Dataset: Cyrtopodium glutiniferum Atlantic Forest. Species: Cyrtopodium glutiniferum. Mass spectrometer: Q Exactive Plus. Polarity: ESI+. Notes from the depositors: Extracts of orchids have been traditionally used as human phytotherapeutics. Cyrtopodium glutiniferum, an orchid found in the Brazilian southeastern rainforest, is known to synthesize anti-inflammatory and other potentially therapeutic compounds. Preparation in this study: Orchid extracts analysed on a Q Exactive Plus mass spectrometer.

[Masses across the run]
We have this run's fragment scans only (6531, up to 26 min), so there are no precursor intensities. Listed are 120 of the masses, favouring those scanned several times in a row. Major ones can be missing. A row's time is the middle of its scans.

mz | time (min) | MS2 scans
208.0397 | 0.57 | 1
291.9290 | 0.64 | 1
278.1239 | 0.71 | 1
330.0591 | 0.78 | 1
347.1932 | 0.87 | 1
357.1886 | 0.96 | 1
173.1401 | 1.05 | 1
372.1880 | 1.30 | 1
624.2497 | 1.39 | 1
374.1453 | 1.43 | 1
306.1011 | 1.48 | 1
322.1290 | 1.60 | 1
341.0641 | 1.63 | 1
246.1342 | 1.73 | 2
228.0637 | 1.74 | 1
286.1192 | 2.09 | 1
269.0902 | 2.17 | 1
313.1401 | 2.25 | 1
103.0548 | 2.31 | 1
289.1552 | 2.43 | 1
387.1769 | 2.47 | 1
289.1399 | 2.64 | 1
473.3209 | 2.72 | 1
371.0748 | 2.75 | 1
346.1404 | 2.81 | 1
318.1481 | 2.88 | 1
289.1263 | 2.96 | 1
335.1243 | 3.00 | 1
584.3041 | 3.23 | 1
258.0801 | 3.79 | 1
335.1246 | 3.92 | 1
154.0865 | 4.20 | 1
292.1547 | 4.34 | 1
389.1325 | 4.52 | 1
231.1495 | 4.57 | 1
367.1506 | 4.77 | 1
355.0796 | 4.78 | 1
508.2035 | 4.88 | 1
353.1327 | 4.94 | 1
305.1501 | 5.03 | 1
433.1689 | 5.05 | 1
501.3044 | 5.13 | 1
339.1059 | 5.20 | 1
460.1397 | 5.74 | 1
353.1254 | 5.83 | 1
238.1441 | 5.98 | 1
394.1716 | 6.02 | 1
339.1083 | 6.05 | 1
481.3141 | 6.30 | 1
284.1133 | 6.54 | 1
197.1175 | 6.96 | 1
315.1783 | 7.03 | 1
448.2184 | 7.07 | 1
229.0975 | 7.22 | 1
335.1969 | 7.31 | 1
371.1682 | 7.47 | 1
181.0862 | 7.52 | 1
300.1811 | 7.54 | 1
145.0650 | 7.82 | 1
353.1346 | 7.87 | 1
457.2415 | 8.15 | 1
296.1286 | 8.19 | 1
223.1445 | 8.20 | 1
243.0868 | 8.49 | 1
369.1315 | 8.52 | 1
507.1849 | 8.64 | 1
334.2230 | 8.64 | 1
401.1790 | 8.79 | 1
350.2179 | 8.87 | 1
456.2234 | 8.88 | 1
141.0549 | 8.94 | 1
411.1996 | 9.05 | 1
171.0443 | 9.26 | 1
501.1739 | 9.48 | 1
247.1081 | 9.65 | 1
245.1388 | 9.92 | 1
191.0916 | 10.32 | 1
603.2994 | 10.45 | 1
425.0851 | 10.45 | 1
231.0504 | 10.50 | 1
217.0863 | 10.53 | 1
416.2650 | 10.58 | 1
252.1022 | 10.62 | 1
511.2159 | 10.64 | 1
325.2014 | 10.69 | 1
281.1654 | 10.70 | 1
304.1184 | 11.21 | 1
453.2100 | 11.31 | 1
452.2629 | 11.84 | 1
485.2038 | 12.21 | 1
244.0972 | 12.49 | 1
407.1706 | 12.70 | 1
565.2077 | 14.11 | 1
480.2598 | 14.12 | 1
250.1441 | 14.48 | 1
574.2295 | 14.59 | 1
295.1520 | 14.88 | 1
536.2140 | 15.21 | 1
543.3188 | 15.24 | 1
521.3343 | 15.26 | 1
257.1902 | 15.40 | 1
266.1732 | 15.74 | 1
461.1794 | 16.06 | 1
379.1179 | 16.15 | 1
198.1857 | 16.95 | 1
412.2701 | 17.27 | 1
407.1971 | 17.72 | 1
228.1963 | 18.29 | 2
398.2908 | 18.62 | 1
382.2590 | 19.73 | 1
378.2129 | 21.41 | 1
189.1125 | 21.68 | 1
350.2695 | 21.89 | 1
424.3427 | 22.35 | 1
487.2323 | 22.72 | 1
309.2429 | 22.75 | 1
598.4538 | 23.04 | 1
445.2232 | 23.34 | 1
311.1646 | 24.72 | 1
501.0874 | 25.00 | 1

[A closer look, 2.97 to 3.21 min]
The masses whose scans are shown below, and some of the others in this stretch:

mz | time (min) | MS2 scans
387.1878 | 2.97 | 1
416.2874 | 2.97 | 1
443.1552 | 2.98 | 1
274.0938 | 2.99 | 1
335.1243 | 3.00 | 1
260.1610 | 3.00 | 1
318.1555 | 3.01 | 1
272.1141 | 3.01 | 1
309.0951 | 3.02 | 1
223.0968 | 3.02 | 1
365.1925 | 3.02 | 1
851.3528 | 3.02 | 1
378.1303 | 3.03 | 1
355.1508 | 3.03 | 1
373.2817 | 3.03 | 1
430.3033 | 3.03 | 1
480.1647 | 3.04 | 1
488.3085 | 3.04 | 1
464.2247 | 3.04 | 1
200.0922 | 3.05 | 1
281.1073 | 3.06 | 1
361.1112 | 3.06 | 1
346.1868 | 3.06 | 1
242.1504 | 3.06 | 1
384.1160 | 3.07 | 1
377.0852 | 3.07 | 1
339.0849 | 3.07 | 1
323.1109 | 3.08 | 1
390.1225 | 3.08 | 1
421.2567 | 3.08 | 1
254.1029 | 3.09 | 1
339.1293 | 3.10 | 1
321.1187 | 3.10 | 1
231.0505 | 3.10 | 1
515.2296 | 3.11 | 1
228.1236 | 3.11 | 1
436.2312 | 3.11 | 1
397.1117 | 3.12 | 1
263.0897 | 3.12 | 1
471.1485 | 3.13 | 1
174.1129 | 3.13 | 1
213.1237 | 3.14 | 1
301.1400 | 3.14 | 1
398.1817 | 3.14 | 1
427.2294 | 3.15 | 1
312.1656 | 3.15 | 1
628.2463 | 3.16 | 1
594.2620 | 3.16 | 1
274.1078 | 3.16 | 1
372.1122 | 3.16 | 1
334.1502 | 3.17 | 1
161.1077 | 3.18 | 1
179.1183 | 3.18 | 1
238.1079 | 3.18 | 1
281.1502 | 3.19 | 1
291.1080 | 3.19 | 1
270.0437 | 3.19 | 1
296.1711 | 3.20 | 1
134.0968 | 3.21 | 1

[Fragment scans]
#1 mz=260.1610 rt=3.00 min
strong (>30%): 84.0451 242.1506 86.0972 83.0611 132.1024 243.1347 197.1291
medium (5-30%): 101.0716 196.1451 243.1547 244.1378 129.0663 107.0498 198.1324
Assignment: C11H22N3O4+; most likely C11H21N3O4 as [M+H]+. No structure assigned. (p = 0.98).
Fragment ions: 243.1347 C11H19N2O4+ | 242.1506 C11H20N3O3+ | 197.1291 C10H17N2O2+ | 196.1451 C10H18N3O+ | 132.1024 C6H14NO2+ | 129.0663 C5H9N2O2+ | 107.0498 C7H7O+ | 101.0716 C4H9N2O+ | 86.0972 C5H12N+ | 84.0451 C4H6NO+ | 83.0611 C4H7N2+
Possible structures for C11H21N3O4 [M+H]+ (probability): Gln-Ile, CCC(C)C(NC(=O)C(N)CCC(N)=O)C(=O)O (10%) | Gln-Leu, CC(C)CC(NC(=O)C(N)CCC(N)=O)C(=O)O (6%) | none of these (84%)

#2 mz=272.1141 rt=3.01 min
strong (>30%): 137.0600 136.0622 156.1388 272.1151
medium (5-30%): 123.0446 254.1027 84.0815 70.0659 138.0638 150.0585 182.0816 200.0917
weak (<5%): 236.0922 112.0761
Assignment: The ion is C12H18NO6+. This ion alone may not settle the call. (p = 0.91).
Fragment ions: 272.1151 C12H18NO6+ precursor | 254.1027 C12H16NO5+ | 236.0922 C12H14NO4+ | 182.0816 C9H12NO3+ | 156.1388 C9H18NO+ | 137.0600 C8H9O2+ | 123.0446 C7H7O2+ | 112.0761 C6H10NO+ | 84.0815 C5H10N+ | 70.0659 C4H8N+

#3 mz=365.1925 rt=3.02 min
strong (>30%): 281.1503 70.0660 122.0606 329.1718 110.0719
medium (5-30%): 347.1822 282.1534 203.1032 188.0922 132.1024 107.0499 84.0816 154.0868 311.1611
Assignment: C15H29N2O8+; most likely C15H28N2O8 as [M+H]+. No structure assigned. (p = 0.94). Likely class: Carboxylic acids and derivatives.
Fragment ions: 347.1822 C15H27N2O7+ | 329.1718 C15H25N2O6+ | 311.1611 C15H23N2O5+ | 281.1503 C14H21N2O4+ | 203.1032 C8H15N2O4+ | 188.0922 C8H14NO4+ | 154.0868 C8H12NO2+ | 132.1024 C6H14NO2+ | 122.0606 C7H8NO+ | 107.0499 C7H7O+ | 84.0816 C5H10N+ | 70.0660 C4H8N+

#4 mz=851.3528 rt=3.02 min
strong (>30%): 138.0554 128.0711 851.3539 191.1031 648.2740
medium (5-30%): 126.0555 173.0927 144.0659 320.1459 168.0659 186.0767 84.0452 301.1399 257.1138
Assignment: C34H55N6O19+; most likely C34H54N6O19 as [M+H]+. No structure assigned. (p = 0.94). Likely class: Carboxylic acids and derivatives.
Fragment ions: 851.3539 C34H55N6O19+ precursor | 301.1399 C11H19N5O5+• | 257.1138 C11H17N2O5+ | 191.1031 C7H15N2O4+ | 186.0767 C8H12NO4+ | 173.0927 C7H13N2O3+ | 168.0659 C8H10NO3+ | 144.0659 C6H10NO3+ | 138.0554 C7H8NO2+ | 128.0711 C6H10NO2+ | 126.0555 C6H8NO2+ | 84.0452 C4H6NO+
Possible structures for C34H54N6O19 [M+H]+ (probability): (NAG)(anNAM)-Aem, CC(=O)NC1C(OC2C3COC(O3)C(NC(C)=O)C2OC(C)C(=O)NC(C)C(=O)NC(CCC(=O)NC(CCCC(N)C(=O)O)C(=O)O)C(=O)O)OC(CO)C(O)C1O (6%) | CC(=O)NC1C(OC2C3COC(O3)C(NC(C)=O)C2OC(C)C(=O)NC(C)C(=O)NC(CCC(=O)O)C(=O)NC(CCCC(N)C(=O)O)C(=O)O)OC(CO)C(O)C1O (5%) | none of these (89%)

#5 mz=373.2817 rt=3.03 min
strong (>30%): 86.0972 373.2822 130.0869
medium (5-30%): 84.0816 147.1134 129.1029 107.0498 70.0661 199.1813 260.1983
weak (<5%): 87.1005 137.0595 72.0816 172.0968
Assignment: Level 3: C18H36N4O4 | [M+H]+ | isoleucylisoleucyllysine or isomer | CCC(C)C(N)C(=O)NC(C(=O)NC(CCCCN)C(=O)O)C(C)CC.
Fragment ions: 373.2822 C18H37N4O4+ precursor | 260.1983 C12H26N3O3+ | 199.1813 C11H23N2O+ | 147.1134 C6H15N2O2+ | 130.0869 C6H12NO2+ | 129.1029 C6H13N2O+ | 86.0972 C5H12N+ | 84.0816 C5H10N+ | 72.0816 C4H10N+ | 70.0661 C4H8N+

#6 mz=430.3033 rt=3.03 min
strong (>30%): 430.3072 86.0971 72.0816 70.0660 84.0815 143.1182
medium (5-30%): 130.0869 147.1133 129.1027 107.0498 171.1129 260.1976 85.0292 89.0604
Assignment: Low-mass fragments fit 147.1133 C6H15N2O2+, 143.1182 C7H15N2O+, 130.0869 C6H12NO2+, 129.1027 C6H13N2O+, 107.0498 C7H7O+, 89.0604 C4H9O2+, 86.0971 C5H12N+, 85.0292 C4H5O2+, 84.0815 C5H10N+, 72.0816 C4H10N+. Commonly read as 86.0971 (leucine or isoleucine immonium), 84.0815 (lysine or pipecolate immonium), though other structures fit.

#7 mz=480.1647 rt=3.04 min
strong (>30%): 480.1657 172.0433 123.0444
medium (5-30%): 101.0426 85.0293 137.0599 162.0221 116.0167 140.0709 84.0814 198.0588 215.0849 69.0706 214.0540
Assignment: Low-mass fragments fit 140.0709 C7H10NO2+, 123.0444 C7H7O2+, 85.0293 C4H5O2+, 84.0814 C5H10N+, 69.0706 C5H9+.

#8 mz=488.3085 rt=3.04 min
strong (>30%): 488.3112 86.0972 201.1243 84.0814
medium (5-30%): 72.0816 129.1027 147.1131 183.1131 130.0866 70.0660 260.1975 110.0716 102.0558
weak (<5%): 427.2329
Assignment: C22H42N5O7+; most likely C22H41N5O7 as [M+H]+. No structure assigned. (p = 0.97).
Fragment ions: 488.3112 C22H42N5O7+ precursor | 427.2329 C20H33N3O7+• | 260.1975 C12H26N3O3+ | 201.1243 C9H17N2O3+ | 183.1131 C9H15N2O2+ | 147.1131 C6H15N2O2+ | 130.0866 C6H12NO2+ | 129.1027 C6H13N2O+ | 110.0716 C5H8N3+ | 102.0558 C4H8NO2+ | 86.0972 C5H12N+ | 84.0814 C5H10N+ | 72.0816 C4H10N+ | 70.0660 C4H8N+

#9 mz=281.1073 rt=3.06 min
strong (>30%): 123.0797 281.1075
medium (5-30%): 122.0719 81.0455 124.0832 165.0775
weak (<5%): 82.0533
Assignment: C12H17N4O2S+; most likely C12H16N4O2S as [M+H]+. No structure assigned. (p = 0.81).
Fragment ions: 281.1075 C12H17N4O2S+ precursor | 165.0775 C7H9N4O+ | 123.0797 C6H9N3+• | 122.0719 C6H8N3+ | 81.0455 C4H5N2+
Possible structures for C12H16N4O2S [M+H]+ (probability): Cc1ncc(Cn2c(C)c(CCO)sc2=O)c(N)n1 (62%) | none of these (38%)

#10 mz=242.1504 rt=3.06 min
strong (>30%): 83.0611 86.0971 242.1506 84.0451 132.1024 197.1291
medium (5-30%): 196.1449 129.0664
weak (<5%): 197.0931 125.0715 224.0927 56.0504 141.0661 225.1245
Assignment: Appears at about the same time as scan 1, and together they fit one molecule, C11H21N3O4, as [M+H]+ there and [M+H-H2O]+ here. The ion is then C11H20N3O3+.
Fragment ions: 242.1506 C11H20N3O3+ precursor | 197.1291 C10H17N2O2+ | 197.0931 C9H13N2O3+ | 196.1449 C10H18N3O+ | 132.1024 C6H14NO2+ | 129.0664 C5H9N2O2+ | 86.0971 C5H12N+ | 84.0451 C4H6NO+ | 83.0611 C4H7N2+

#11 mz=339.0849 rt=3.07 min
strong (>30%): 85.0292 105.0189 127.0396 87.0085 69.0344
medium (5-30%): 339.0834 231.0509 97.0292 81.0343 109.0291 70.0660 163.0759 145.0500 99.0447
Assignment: Low-mass fragments fit 145.0500 C6H9O4+, 127.0396 C6H7O3+, 109.0291 C6H5O2+, 105.0189 C3H5O4+, 99.0447 C5H7O2+, 97.0292 C5H5O2+, 87.0085 C3H3O3+, 85.0292 C4H5O2+, 81.0343 C5H5O+.

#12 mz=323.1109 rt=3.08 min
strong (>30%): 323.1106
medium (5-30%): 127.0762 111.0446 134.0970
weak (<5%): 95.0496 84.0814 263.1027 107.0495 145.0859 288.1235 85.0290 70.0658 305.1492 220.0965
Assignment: Low-mass fragments fit 134.0970 C9H12N+, 127.0762 C7H11O2+, 111.0446 C6H7O2+, 107.0495 C7H7O+, 95.0496 C6H7O+, 85.0290 C4H5O2+, 84.0814 C5H10N+, 70.0658 C4H8N+. Commonly read as 84.0814 (lysine or pipecolate immonium), 70.0658 (proline immonium), though other structures fit.

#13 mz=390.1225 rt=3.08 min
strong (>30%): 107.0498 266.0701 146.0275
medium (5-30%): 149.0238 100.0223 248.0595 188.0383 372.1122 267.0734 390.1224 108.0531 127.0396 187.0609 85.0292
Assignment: C16H24NO8S+; most likely C16H23NO8S as [M+H]+. No structure assigned. (p = 0.96).
Fragment ions: 390.1224 C16H24NO8S+ precursor | 372.1122 C16H22NO7S+ | 266.0701 C9H16NO6S+ | 248.0595 C9H14NO5S+ | 188.0383 C7H10NO3S+ | 187.0609 C8H11O5+ | 149.0238 C8H5O3+ | 146.0275 C5H8NO2S+ | 127.0396 C6H7O3+ | 107.0498 C7H7O+ | 100.0223 C4H6NS+ | 85.0292 C4H5O2+

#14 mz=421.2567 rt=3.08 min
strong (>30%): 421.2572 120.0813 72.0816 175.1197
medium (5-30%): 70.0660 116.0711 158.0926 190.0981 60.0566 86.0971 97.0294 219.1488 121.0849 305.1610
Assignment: [M+H]+ of C20H32N6O4; a weak lead is Val-Phe-Arg, CC(C)C(N)C(=O)NC(Cc1ccccc1)C(=O)NC(CCCN=C(N)N)C(=O)O or something close to it. (p = 0.67).
Fragment ions: 421.2572 C20H33N6O4+ precursor | 219.1488 C11H17N5+• | 190.0981 C10H12N3O+ | 175.1197 C6H15N4O2+ | 158.0926 C6H12N3O2+ | 120.0813 C8H10N+ | 116.0711 C5H10NO2+ | 97.0294 C5H5O2+ | 86.0971 C5H12N+ | 72.0816 C4H10N+ | 70.0660 C4H8N+

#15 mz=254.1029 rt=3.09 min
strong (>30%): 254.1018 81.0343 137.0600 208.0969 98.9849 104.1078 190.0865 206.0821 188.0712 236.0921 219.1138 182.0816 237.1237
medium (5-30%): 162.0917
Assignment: Losses from the precursor: H2O to 236.0921, CH2O2 to 208.0969, CH2O2 + H2O to 190.0865. Low-mass fragments fit 81.0343 C5H5O+.

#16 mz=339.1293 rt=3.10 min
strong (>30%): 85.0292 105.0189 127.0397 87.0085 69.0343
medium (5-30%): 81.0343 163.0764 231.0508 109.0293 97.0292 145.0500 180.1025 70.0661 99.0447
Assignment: Low-mass fragments fit 145.0500 C6H9O4+, 127.0397 C6H7O3+, 109.0293 C6H5O2+, 105.0189 C3H5O4+, 99.0447 C5H7O2+, 97.0292 C5H5O2+, 87.0085 C3H3O3+, 85.0292 C4H5O2+, 81.0343 C5H5O+.

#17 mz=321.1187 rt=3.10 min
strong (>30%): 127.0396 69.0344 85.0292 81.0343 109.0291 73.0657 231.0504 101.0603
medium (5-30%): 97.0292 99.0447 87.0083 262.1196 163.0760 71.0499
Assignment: Low-mass fragments fit 127.0396 C6H7O3+, 109.0291 C6H5O2+, 101.0603 C5H9O2+, 99.0447 C5H7O2+, 97.0292 C5H5O2+, 87.0083 C3H3O3+, 85.0292 C4H5O2+, 81.0343 C5H5O+, 71.0499 C4H7O+.

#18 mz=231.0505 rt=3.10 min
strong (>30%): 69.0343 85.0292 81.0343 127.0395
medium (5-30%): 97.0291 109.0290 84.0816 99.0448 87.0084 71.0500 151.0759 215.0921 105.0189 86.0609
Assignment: Low-mass fragments fit 127.0395 C6H7O3+, 109.0290 C6H5O2+, 105.0189 C3H5O4+, 99.0448 C5H7O2+, 97.0291 C5H5O2+, 87.0084 C3H3O3+, 85.0292 C4H5O2+, 81.0343 C5H5O+, 71.0500 C4H7O+.

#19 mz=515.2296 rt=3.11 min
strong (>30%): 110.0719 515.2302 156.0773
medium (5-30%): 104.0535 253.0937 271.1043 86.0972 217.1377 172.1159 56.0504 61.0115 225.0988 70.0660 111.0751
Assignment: C21H35N6O7S+; most likely C21H34N6O7S as [M+H]+. No structure assigned. (p = 1.00).
Fragment ions: 515.2302 C21H35N6O7S+ precursor | 271.1043 C10H15N4O5+ | 253.0937 C10H13N4O4+ | 217.1377 C10H21N2OS+ | 172.1159 C9H18NS+ | 156.0773 C6H10N3O2+ | 110.0719 C5H8N3+ | 104.0535 C4H10NS+ | 86.0972 C5H12N+ | 70.0660 C4H8N+ | 61.0115 C2H5S+ | 56.0504 C3H6N+

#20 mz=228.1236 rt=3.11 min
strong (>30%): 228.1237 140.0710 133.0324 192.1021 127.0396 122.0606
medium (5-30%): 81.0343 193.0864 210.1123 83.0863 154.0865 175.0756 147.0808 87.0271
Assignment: Best ion formula, uncertain: C11H18NO4+. (p = 0.59).
Fragment ions: 228.1237 C11H18NO4+ precursor | 193.0864 C11H13O3+ | 192.1021 C11H14NO2+ | 175.0756 C11H11O2+ | 154.0865 C8H12NO2+ | 147.0808 C10H11O+ | 140.0710 C7H10NO2+ | 127.0396 C6H7O3+ | 122.0606 C7H8NO+ | 83.0863 C6H11+ | 81.0343 C5H5O+

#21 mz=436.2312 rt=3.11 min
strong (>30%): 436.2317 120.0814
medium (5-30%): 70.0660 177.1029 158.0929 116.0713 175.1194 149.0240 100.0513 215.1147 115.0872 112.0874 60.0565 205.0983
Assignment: C19H30N7O5+; most likely C19H29N7O5 as [M+H]+. No structure assigned. (p = 1.00). Likely class: Polypeptides.
Fragment ions: 436.2317 C19H30N7O5+ precursor | 215.1147 C8H15N4O3+ | 205.0983 C11H13N2O2+ | 177.1029 C10H13N2O+ | 175.1194 C6H15N4O2+ | 158.0929 C6H12N3O2+ | 149.0240 C8H5O3+ | 120.0814 C8H10N+ | 116.0713 C5H10NO2+ | 115.0872 C5H11N2O+ | 112.0874 C5H10N3+ | 100.0513 C3H6N3O+ | 70.0660 C4H8N+
Possible structures for C19H29N7O5 [M+H]+ (probability): N=C(N)NCCCC(NC(=O)CNC(=O)C(Cc1ccccc1)NC(=O)CN)C(=O)O (in silico) (12%) | none of these (88%)

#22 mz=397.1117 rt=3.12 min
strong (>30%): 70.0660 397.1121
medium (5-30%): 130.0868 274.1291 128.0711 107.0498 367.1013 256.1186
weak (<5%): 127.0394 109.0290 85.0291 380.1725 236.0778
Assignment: Low-mass fragments fit 130.0868 C6H12NO2+, 128.0711 C6H10NO2+, 107.0498 C7H7O+.

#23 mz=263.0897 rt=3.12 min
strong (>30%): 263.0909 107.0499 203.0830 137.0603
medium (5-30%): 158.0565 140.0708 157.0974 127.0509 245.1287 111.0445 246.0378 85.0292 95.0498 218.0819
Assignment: Low-mass fragments fit 137.0603 C8H9O2+, 127.0509 C5H7N2O2+, 111.0445 C6H7O2+, 107.0499 C7H7O+, 95.0498 C6H7O+, 85.0292 C4H5O2+.

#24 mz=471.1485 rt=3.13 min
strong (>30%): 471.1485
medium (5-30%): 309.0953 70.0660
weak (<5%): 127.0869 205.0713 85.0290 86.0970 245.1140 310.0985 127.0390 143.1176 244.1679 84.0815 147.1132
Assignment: Losses from the precursor: C6H10O5 to 309.0953. Low-mass fragments fit 147.1132 C6H15N2O2+, 127.0869 C6H11N2O+, 86.0970 C5H12N+, 85.0290 C4H5O2+, 84.0815 C5H10N+. Commonly read as 86.0970 (leucine or isoleucine immonium), though other structures fit.

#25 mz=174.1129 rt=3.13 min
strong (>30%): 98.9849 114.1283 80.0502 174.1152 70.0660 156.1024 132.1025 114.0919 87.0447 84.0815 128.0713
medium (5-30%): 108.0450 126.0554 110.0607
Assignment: Losses from the precursor: H2O to 156.1024, C2H2O to 132.1025, C2H6O to 128.0713, C2H4O2 to 114.0919. Low-mass fragments fit 156.1024 C8H14NO2+, 132.1025 C6H14NO2+, 128.0713 C6H10NO2+, 114.1283 C7H16N+, 114.0919 C6H12NO+, 87.0447 C4H7O2+, 84.0815 C5H10N+. Commonly read as 84.0815 (lysine or pipecolate immonium), though other structures fit.

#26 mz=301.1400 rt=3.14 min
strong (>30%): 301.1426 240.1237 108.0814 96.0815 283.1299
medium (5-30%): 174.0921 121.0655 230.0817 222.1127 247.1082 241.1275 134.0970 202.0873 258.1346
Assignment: C13H21N2O6+; most likely C13H20N2O6 as [M+H]+. No structure assigned. (p = 1.00).
Fragment ions: 301.1426 C13H21N2O6+ precursor | 283.1299 C13H19N2O5+ | 258.1346 C12H20NO5+ | 247.1082 C13H15N2O3+ | 240.1237 C12H18NO4+ | 230.0817 C13H12NO3+ | 222.1127 C12H16NO3+ | 202.0873 C12H12NO2+ | 174.0921 C11H12NO+ | 134.0970 C9H12N+ | 121.0655 C8H9O+ | 108.0814 C7H10N+ | 96.0815 C6H10N+

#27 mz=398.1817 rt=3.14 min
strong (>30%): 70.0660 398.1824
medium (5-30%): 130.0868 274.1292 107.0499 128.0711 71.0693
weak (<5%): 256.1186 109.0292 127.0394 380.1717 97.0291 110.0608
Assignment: Low-mass fragments fit 130.0868 C6H12NO2+, 128.0711 C6H10NO2+, 107.0499 C7H7O+.

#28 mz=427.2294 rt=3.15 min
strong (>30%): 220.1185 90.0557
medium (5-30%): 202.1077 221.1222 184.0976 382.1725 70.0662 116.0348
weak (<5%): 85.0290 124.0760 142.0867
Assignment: Formula candidates: C17H35N2O10+ 0.36. Low-mass fragments fit 116.0348 C4H6NO3+, 90.0557 C3H8NO2+.

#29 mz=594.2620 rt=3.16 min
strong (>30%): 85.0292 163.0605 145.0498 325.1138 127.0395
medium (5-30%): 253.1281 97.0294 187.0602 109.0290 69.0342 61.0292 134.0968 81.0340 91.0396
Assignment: C22H44NO17+; most likely C22H40O17 as [M+NH4]+. No structure assigned. (p = 0.98).
Fragment ions: 325.1138 C12H21O10+ | 187.0602 C8H11O5+ | 163.0605 C6H11O5+ | 145.0498 C6H9O4+ | 127.0395 C6H7O3+ | 109.0290 C6H5O2+ | 97.0294 C5H5O2+ | 91.0396 C3H7O3+ | 85.0292 C4H5O2+ | 81.0340 C5H5O+ | 69.0342 C4H5O+ | 61.0292 C2H5O2+

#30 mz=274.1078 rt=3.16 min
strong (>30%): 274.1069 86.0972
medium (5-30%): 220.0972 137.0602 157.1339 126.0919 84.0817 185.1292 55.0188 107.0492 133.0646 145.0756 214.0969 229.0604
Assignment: Low-mass fragments fit 157.1339 C8H17N2O+, 126.0919 C7H12NO+, 107.0492 C7H7O+, 86.0972 C5H12N+, 84.0817 C5H10N+. Commonly read as 86.0972 (leucine or isoleucine immonium), 84.0817 (lysine or pipecolate immonium), though other structures fit.

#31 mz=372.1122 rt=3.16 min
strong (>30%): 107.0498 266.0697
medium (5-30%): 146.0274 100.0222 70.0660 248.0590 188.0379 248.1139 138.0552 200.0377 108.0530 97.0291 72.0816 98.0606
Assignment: Best ion formula, uncertain: C16H22NO7S+. (p = 0.59).
Fragment ions: 266.0697 C9H16NO6S+ | 248.1139 C10H18NO6+ | 248.0590 C9H14NO5S+ | 200.0377 C8H10NO3S+ | 188.0379 C7H10NO3S+ | 146.0274 C5H8NO2S+ | 138.0552 C7H8NO2+ | 107.0498 C7H7O+ | 100.0222 C4H6NS+ | 98.0606 C5H8NO+ | 97.0291 C5H5O2+ | 72.0816 C4H10N+ | 70.0660 C4H8N+

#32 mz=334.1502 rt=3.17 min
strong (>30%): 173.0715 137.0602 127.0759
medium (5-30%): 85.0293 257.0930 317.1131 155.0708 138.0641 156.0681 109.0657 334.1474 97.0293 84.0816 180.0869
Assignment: C14H24NO8+; most likely C14H20O8 as [M+NH4]+. No structure assigned. (p = 0.98).
Fragment ions: 334.1474 C14H24NO8+ precursor | 180.0869 C6H14NO5+ | 155.0708 C8H11O3+ | 137.0602 C8H9O2+ | 127.0759 C7H11O2+ | 109.0657 C7H9O+ | 97.0293 C5H5O2+ | 85.0293 C4H5O2+

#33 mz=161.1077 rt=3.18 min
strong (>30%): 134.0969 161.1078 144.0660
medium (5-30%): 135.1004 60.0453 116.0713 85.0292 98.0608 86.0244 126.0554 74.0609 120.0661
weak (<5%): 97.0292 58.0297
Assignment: Best ion formula, uncertain: C10H13N2+.

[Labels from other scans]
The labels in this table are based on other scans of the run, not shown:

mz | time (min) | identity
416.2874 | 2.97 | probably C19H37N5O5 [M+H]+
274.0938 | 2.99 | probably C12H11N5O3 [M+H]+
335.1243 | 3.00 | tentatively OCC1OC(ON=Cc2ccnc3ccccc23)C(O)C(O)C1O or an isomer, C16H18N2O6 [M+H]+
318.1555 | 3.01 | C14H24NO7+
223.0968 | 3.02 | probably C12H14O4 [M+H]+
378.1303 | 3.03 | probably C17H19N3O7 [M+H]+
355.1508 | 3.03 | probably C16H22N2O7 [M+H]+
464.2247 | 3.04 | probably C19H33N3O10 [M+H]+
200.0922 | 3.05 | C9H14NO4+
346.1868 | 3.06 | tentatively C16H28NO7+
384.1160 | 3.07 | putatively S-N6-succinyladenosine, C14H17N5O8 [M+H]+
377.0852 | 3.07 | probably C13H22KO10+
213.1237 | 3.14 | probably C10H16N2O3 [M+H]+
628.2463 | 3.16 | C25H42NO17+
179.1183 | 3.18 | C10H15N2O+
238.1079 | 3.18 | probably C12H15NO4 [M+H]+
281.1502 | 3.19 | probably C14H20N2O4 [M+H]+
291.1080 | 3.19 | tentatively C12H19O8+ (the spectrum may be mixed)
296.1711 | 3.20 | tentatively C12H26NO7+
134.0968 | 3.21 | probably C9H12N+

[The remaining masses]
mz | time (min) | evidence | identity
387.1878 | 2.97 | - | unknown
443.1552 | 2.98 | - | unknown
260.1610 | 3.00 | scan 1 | probably C11H21N3O4 [M+H]+
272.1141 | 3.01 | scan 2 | probably C12H18NO6+
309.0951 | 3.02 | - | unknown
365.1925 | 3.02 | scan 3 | probably C15H28N2O8 [M+H]+
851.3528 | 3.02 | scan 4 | probably C34H54N6O19 [M+H]+
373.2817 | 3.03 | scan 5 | tentatively isoleucylisoleucyllysine or an isomer, C18H36N4O4 [M+H]+
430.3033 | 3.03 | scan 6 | unknown
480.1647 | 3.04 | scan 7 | unknown
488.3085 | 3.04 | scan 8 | probably C22H41N5O7 [M+H]+
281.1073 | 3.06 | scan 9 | probably C12H16N4O2S [M+H]+
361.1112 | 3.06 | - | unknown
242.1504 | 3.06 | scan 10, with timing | probably [M+H-H2O]+ of the molecule that gives 260.1610 (C11H21N3O4)
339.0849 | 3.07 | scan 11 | unknown
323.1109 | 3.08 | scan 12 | unknown
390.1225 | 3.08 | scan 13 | probably C16H23NO8S [M+H]+
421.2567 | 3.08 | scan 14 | tentatively Val-Phe-Arg or an isomer, C20H32N6O4 [M+H]+
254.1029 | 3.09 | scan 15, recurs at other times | unknown (perhaps background, or a peak's tail)
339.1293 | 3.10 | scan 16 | unknown
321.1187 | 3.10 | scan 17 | unknown
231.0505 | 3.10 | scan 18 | unknown
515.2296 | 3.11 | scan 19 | probably C21H34N6O7S [M+H]+
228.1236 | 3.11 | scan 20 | tentatively C11H18NO4+
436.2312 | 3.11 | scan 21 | probably C19H29N7O5 [M+H]+
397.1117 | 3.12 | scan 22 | unknown
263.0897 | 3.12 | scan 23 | unknown
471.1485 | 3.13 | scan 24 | unknown
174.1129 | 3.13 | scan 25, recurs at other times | unknown (perhaps background, or a peak's tail)
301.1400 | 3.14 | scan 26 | probably C13H20N2O6 [M+H]+
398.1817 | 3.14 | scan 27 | unknown
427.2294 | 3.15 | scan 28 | unknown
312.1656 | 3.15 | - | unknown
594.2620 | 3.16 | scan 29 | probably C22H40O17 [M+NH4]+
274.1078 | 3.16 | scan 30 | unknown
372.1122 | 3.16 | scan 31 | tentatively C16H22NO7S+
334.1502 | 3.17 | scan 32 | probably C14H20O8 [M+NH4]+
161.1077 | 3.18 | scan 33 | tentatively C10H13N2+
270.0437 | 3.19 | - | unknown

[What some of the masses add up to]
- At 3.00 min, 2 masses probably come from one molecule, C11H21N3O4: 260.1610 [M+H]+ and 242.1504 [M+H-H2O]+.